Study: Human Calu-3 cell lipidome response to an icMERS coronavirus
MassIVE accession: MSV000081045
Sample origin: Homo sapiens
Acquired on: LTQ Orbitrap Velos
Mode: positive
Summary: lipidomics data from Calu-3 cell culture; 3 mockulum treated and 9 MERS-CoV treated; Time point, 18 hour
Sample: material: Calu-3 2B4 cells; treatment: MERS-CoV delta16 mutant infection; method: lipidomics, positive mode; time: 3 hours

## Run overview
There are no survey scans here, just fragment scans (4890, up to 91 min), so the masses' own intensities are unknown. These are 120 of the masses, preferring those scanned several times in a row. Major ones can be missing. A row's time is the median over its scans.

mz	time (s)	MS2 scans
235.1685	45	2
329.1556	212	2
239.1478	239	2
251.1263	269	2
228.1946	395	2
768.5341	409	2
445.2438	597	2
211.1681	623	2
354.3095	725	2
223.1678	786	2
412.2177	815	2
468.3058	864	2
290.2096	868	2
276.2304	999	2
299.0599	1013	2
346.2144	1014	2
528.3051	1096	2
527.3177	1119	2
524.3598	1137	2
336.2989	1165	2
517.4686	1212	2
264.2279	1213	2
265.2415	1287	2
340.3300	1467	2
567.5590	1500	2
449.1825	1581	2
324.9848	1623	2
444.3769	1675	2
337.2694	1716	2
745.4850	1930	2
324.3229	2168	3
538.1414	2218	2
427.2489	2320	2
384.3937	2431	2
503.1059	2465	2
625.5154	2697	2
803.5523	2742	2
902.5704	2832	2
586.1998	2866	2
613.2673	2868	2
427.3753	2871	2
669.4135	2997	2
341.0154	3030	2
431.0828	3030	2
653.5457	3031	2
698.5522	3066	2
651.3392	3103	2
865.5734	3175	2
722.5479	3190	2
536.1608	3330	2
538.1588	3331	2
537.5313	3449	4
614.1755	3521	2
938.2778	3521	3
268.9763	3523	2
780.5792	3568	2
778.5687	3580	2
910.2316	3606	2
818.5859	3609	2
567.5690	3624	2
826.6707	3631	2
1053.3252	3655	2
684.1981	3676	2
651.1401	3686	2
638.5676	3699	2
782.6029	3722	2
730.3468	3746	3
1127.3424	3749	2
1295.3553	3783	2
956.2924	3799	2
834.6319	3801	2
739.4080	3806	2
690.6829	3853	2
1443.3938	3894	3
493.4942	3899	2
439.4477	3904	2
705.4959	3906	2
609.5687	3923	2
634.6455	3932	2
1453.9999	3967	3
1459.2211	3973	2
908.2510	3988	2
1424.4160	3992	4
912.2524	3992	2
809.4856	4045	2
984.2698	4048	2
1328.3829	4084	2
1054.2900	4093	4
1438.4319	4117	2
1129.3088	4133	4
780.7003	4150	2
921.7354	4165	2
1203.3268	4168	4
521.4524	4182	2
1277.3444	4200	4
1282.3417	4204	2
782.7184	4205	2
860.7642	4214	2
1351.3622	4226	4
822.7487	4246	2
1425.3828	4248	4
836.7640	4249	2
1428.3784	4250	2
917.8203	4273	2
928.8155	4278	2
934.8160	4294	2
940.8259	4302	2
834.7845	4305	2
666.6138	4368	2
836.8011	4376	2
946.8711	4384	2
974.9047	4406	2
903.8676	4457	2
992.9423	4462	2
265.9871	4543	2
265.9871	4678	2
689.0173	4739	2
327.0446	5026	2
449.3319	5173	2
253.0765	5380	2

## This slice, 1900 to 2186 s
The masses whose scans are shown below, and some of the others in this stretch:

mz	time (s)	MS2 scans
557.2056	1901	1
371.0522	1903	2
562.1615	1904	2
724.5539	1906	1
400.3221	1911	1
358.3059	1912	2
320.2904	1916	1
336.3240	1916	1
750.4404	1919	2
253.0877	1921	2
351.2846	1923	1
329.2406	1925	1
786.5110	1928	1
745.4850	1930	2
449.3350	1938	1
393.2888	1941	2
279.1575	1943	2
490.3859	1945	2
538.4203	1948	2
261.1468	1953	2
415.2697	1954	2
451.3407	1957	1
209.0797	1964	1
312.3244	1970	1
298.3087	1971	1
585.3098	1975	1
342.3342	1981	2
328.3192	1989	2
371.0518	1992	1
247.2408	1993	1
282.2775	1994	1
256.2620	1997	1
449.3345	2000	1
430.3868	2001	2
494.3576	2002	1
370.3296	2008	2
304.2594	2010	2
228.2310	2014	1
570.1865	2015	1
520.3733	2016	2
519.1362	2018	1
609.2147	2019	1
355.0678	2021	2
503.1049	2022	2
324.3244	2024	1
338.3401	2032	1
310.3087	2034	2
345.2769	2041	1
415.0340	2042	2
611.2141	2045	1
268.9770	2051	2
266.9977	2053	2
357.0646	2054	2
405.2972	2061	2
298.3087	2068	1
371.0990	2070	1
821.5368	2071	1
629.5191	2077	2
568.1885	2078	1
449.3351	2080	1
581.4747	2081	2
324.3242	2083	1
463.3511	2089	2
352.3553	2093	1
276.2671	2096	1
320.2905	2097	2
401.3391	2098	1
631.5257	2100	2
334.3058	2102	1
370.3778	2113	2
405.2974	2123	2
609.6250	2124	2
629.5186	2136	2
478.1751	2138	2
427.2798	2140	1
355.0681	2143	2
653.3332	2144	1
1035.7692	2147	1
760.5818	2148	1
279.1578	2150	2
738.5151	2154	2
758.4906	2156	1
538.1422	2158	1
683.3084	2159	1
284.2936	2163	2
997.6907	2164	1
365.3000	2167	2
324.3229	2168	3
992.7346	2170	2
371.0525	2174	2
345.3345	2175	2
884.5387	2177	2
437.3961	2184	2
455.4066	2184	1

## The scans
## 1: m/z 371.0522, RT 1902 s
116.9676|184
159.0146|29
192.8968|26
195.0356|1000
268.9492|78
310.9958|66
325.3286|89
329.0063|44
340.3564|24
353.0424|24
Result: Reads as metal adduct ion.

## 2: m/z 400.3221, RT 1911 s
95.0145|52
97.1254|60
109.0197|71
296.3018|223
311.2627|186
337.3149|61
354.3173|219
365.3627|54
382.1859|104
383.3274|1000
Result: Ion formula C23H46NO2S+; adduct and structure open. A better scan would help confirm this. Some main peaks are unassigned, so the spectrum may be mixed.

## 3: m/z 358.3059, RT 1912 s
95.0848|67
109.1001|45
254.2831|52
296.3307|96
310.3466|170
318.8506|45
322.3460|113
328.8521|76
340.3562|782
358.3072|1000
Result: Ion formula C22H41NNaO+; adduct and structure open. Another ion of the same compound would help confirm this.

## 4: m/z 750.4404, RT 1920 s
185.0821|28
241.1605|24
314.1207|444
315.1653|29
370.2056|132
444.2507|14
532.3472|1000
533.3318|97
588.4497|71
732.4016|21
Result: Likely formula C44H61N3O6 ([M+Na]+, ion C44H61N3NaO6+). A better scan would help confirm this.
Ranked candidates for C44H61N3O6 [M+Na]+: CC(C)(C)c1cc(Cn2c(=O)n(Cc3cc(C(C)(C)C)c(O)c(C(C)(C)C)c3)c(=O)n(Cc3cc(C(C)(C)C)c(O)c(C(C)(C)C)c3)c2=O)ccc1O (17%) | something else (83%)
Fragment ions: m/z 533.3318 C31H46N2NaO4+

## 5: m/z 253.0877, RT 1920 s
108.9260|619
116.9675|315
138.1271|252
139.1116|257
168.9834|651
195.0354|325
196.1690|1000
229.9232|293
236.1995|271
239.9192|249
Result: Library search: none. No confident formula. Fragments with one fitting formula: 139.1116 C9H15O+.

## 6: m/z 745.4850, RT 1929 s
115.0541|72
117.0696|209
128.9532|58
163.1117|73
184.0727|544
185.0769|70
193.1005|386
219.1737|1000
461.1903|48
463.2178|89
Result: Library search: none. Formula candidates: C35H75N2O10P2+ 0.09. Fragments with one fitting formula: 163.1117 C11H15O+, 117.0696 C9H9+, 115.0541 C9H7+.

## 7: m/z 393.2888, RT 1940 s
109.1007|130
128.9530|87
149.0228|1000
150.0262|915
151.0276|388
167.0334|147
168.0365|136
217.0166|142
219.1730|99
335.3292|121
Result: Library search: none. No confident formula. Fragments with one fitting formula: 109.1007 C8H13+.

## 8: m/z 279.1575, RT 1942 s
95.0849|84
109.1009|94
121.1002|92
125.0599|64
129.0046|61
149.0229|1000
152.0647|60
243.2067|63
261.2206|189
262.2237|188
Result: Likely formula C16H22O4 ([M+H]+, ion C16H23O4+).
Fragment ions: m/z 95.0849 C7H11+ | m/z 109.1009 C8H13+ | m/z 121.1002 C9H13+ | m/z 125.0599 C7H9O2+ | m/z 149.0229 C8H5O3+

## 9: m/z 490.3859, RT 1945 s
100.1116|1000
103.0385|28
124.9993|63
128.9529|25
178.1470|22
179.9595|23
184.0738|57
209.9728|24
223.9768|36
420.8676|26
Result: Ion formula probably C30H52NO4+. A better scan would help confirm this.

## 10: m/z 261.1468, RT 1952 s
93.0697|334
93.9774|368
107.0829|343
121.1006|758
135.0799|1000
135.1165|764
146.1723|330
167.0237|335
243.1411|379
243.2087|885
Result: Ion formula probably C16H21O3+. A better scan would help confirm this.
Fragment ions: m/z 93.0697 C7H9+ | m/z 121.1006 C9H13+ | m/z 135.0799 C9H11O+ | m/z 135.1165 C10H15+

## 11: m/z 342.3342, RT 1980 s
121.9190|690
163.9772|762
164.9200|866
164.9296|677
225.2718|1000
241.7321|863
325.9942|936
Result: Ion formula probably C21H44NO2+.

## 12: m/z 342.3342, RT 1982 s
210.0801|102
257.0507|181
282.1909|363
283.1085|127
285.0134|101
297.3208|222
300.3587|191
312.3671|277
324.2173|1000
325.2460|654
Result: Ion formula probably C21H44NO2+. Some main peaks are unassigned, so the spectrum may be mixed.

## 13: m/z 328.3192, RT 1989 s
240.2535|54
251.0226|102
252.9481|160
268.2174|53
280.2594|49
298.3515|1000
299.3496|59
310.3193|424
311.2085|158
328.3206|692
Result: Ion formula probably C20H42NO2+. Some main peaks are unassigned, so the spectrum may be mixed.

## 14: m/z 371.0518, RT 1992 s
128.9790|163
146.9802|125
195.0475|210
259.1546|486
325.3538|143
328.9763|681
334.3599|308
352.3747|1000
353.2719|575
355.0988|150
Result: Reads as metal adduct ion. A better scan would help confirm this.

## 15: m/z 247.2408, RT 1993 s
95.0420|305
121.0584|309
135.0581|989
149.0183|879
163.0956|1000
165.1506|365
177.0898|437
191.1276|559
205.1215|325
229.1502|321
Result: Ion formula probably C18H31+. A better scan would help confirm this. Some main peaks are unassigned, so the spectrum may be mixed.

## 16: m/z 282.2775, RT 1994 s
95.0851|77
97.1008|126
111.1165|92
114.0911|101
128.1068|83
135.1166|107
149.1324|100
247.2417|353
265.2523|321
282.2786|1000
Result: Tentatively the lipid FA 18:1 amide (C18H35NO, [M+H]+).
Fragment ions: m/z 95.0851 C7H11+ | m/z 97.1008 C7H13+ | m/z 111.1165 C8H15+ | m/z 114.0911 C6H12NO+ | m/z 128.1068 C7H14NO+ | m/z 135.1166 C10H15+ | m/z 149.1324 C11H17+ | m/z 247.2417 C18H31+ | m/z 265.2523 C18H33O+ | m/z 282.2786 C18H36NO+ (precursor)

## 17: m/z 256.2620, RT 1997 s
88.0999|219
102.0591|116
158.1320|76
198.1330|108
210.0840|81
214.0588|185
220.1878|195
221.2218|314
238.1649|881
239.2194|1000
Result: Ion formula probably C16H34NO+. A better scan would help confirm this. Some main peaks are unassigned, so the spectrum may be mixed.

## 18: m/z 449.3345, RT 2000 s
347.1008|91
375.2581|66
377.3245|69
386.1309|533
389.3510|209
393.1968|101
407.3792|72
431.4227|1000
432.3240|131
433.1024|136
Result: Ion formula probably C26H45N2O4+. A better scan would help confirm this. Some main peaks are unassigned, so the spectrum may be mixed.

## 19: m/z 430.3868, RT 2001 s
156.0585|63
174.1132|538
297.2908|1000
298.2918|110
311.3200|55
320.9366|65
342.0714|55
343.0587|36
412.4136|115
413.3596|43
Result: Ion formula C25H52NO4+; adduct and structure open. A better scan would help confirm this. Some main peaks are unassigned, so the spectrum may be mixed.

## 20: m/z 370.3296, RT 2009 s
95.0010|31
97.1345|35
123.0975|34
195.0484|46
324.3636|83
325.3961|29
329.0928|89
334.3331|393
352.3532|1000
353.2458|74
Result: Ion formula C22H44NO3+; adduct and structure open. A better scan would help confirm this. Some main peaks are unassigned, so the spectrum may be mixed.

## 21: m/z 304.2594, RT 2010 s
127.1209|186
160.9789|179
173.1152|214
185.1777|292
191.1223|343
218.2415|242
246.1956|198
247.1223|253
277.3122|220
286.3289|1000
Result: Ion formula probably C18H35NNaO+. Another ion of the same compound would help confirm this. Some main peaks are unassigned, so the spectrum may be mixed.

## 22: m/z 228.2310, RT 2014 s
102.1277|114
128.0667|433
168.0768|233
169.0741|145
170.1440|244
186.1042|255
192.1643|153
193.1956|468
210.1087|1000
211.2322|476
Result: Ion formula probably C14H30NO+. A better scan would help confirm this. Some main peaks are unassigned, so the spectrum may be mixed.

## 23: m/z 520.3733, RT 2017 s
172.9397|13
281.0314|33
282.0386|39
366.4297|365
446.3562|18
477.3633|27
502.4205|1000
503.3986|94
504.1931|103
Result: Ion formula C27H55NO6P+; adduct and structure open. A better scan would help confirm this. Some main peaks are unassigned, so the spectrum may be mixed.

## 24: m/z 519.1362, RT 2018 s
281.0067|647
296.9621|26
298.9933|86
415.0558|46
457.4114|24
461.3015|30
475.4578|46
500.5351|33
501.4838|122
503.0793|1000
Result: Reads as siloxane background ion. A better scan would help confirm this.

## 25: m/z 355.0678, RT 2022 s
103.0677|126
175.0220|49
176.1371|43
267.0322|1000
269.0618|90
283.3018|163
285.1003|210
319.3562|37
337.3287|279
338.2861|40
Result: Reads as siloxane background ion. A better scan would help confirm this.

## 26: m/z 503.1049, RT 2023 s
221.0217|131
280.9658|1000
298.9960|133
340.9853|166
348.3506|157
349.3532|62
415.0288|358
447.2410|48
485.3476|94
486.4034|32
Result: Reads as siloxane background ion. A better scan would help confirm this.

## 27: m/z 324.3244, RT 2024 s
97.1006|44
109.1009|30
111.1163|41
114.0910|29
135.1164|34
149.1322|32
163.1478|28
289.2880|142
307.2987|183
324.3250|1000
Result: Likely formula C21H41NO ([M+H]+, ion C21H42NO+).
Fragment ions: m/z 97.1006 C7H13+ | m/z 109.1009 C8H13+ | m/z 111.1163 C8H15+ | m/z 114.0910 C6H12NO+ | m/z 135.1164 C10H15+ | m/z 149.1322 C11H17+ | m/z 163.1478 C12H19+ | m/z 289.2880 C21H37+ | m/z 307.2987 C21H39O+ | m/z 324.3250 C21H42NO+ (precursor)

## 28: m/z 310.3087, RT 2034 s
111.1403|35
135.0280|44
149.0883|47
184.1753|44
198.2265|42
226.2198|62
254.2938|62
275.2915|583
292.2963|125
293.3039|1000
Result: Ion formula probably C20H40NO+. Some main peaks are unassigned, so the spectrum may be mixed.

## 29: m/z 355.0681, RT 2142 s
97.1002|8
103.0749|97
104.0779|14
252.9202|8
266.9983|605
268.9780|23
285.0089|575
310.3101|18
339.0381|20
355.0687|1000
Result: Reads as siloxane background ion.

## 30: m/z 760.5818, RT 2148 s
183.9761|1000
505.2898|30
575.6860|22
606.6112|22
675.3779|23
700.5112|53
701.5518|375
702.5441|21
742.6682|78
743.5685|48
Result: Tentatively the lipid PC 34:1 (C42H83NO8P, [M]+).

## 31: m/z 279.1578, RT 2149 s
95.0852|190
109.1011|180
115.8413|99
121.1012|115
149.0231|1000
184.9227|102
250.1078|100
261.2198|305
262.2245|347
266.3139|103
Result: Likely formula C16H22O4 ([M+H]+, ion C16H23O4+). Likely class: Benzene and substituted derivatives. A better scan would help confirm this.
Ranked candidates for C16H22O4 [M+H]+: Dibutyl phthalate, CCCCOC(=O)c1ccccc1C(=O)OCCCC (12%) | Octyl hydrogen phthalate, CCCCCCCCOC(=O)c1ccccc1C(=O)O (4%) | Diisobutyl phthalate, CC(C)COC(=O)c1ccccc1C(=O)OCC(C)C (3%) | something else (81%)
Fragment ions: m/z 95.0852 C7H11+ | m/z 109.1011 C8H13+ | m/z 121.1012 C9H13+ | m/z 149.0231 C8H5O3+

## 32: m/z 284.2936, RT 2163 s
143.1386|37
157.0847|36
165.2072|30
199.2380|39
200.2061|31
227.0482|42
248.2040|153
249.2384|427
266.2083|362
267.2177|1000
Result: Ion formula probably C18H38NO+. A better scan would help confirm this. Some main peaks are unassigned, so the spectrum may be mixed.

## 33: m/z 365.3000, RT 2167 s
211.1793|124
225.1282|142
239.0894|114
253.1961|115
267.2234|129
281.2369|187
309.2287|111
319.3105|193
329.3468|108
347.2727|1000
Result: Ion formula probably C21H42NaO3+. Another ion of the same compound would help confirm this. Some main peaks are unassigned, so the spectrum may be mixed.

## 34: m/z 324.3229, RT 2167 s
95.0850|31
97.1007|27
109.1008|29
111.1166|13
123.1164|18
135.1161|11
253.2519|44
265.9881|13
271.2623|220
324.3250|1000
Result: Ion formula C21H42NO+; adduct and structure open. A better scan would help confirm this.

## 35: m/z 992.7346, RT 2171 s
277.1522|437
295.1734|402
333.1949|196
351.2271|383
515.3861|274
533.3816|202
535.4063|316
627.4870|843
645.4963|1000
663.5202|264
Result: Ion formula probably C57H102NO12+. A better scan would help confirm this.
Fragment ions: m/z 295.1734 C13H27O7+ | m/z 515.3861 C36H51O2+ | m/z 627.4870 C39H65NO5+• | m/z 645.4963 C39H67NO6+• | m/z 663.5202 C40H71O7+

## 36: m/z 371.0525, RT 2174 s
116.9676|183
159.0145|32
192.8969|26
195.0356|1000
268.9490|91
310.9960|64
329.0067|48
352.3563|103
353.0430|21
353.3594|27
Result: Reads as metal adduct ion.

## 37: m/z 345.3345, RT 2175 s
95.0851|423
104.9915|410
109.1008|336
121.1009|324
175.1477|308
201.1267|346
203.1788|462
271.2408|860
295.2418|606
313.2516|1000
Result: Ion formula probably C21H45O3+. A better scan would help confirm this.

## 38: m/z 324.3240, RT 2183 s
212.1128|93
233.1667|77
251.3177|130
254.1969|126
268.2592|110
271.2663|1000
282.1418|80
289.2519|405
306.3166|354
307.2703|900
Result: Ion formula C21H42NO+; adduct and structure open. A better scan would help confirm this. Some main peaks are unassigned, so the spectrum may be mixed.

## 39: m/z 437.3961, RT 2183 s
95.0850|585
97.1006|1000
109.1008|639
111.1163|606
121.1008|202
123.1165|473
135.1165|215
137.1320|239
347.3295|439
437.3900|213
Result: Ion formula probably C28H53O3+.
Fragment ions: m/z 95.0850 C7H11+ | m/z 97.1006 C7H13+ | m/z 109.1008 C8H13+ | m/z 111.1163 C8H15+ | m/z 121.1008 C9H13+ | m/z 123.1165 C9H15+ | m/z 135.1165 C10H15+ | m/z 137.1320 C10H17+ | m/z 347.3295 C24H43O+

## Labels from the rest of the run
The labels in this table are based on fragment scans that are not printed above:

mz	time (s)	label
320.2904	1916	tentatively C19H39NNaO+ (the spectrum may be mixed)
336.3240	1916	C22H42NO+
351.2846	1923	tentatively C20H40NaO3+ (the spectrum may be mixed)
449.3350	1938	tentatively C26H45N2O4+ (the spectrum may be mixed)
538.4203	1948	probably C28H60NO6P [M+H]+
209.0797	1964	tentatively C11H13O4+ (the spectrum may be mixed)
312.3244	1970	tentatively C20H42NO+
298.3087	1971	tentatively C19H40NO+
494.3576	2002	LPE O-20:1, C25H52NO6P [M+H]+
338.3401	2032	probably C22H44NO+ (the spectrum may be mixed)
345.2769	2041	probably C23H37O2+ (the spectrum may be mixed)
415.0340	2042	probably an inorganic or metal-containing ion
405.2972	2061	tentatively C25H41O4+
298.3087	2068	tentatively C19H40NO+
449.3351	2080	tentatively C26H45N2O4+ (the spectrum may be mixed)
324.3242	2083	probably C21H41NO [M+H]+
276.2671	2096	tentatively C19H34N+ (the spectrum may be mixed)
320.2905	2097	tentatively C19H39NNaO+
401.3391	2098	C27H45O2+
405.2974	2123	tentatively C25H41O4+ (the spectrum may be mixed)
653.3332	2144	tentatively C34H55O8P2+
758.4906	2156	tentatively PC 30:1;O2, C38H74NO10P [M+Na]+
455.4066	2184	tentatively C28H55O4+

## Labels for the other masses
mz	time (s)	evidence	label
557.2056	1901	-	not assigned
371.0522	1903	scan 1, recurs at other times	probably a metal adduct ion (perhaps background, or a peak's tail)
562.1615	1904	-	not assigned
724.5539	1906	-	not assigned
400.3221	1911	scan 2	probably C23H46NO2S+ (the spectrum may be mixed)
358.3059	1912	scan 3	probably C22H41NNaO+
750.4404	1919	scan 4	probably C44H61N3O6 [M+Na]+
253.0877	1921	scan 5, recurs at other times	not assigned (perhaps background, or a peak's tail)
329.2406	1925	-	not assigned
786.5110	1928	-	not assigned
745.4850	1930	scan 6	not assigned
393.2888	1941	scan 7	not assigned
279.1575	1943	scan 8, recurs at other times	probably C16H22O4 [M+H]+ (perhaps background, or a peak's tail)
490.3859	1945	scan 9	tentatively C30H52NO4+
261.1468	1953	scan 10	tentatively C16H21O3+
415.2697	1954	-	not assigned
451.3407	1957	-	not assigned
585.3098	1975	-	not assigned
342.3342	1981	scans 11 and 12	tentatively C21H44NO2+
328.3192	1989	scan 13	tentatively C20H42NO2+ (the spectrum may be mixed)
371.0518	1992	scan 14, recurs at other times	probably a metal adduct ion (perhaps background, or a peak's tail)
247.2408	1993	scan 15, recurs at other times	tentatively C18H31+ (the spectrum may be mixed) (perhaps background, or a peak's tail)
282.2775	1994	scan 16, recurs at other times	tentatively FA 18:1 amide, C18H35NO [M+H]+, usually a lab contaminant (perhaps background, or a peak's tail)
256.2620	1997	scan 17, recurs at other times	tentatively C16H34NO+ (the spectrum may be mixed) (perhaps background, or a peak's tail)
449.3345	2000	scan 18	tentatively C26H45N2O4+ (the spectrum may be mixed)
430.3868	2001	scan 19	probably C25H52NO4+ (the spectrum may be mixed)
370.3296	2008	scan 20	probably C22H44NO3+ (the spectrum may be mixed)
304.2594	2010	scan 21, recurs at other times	tentatively C18H35NNaO+ (the spectrum may be mixed) (perhaps background, or a peak's tail)
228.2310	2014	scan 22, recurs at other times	tentatively C14H30NO+ (the spectrum may be mixed) (perhaps background, or a peak's tail)
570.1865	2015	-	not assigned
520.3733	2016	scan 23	probably C27H55NO6P+ (the spectrum may be mixed)
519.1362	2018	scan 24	probably a siloxane background ion
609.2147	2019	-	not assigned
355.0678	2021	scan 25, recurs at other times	probably a siloxane background ion (perhaps background, or a peak's tail)
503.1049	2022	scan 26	probably a siloxane background ion
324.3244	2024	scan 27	probably C21H41NO [M+H]+
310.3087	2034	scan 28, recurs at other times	tentatively C20H40NO+ (the spectrum may be mixed) (perhaps background, or a peak's tail)
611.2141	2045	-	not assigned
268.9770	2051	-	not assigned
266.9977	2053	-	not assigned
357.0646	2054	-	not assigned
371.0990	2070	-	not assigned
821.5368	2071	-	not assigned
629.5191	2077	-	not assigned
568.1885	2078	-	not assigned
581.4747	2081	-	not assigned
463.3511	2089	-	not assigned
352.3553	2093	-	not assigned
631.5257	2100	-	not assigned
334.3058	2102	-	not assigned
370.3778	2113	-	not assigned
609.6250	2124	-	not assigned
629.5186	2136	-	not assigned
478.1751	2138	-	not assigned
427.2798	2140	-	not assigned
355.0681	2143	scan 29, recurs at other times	probably a siloxane background ion (perhaps background, or a peak's tail)
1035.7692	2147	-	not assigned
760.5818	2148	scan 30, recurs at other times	tentatively PC 34:1, C42H83NO8P [M]+ (perhaps background, or a peak's tail)
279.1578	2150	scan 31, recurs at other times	probably C16H22O4 [M+H]+ (perhaps background, or a peak's tail)
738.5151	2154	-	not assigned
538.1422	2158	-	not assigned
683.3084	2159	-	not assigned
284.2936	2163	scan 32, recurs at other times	tentatively C18H38NO+ (the spectrum may be mixed) (perhaps background, or a peak's tail)
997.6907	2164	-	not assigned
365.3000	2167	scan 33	tentatively C21H42NaO3+ (the spectrum may be mixed)
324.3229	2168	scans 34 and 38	probably C21H42NO+
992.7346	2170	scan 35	tentatively C57H102NO12+
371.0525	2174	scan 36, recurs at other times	probably a metal adduct ion (perhaps background, or a peak's tail)
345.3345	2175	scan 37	tentatively C21H45O3+
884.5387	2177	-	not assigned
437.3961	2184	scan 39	tentatively C28H53O3+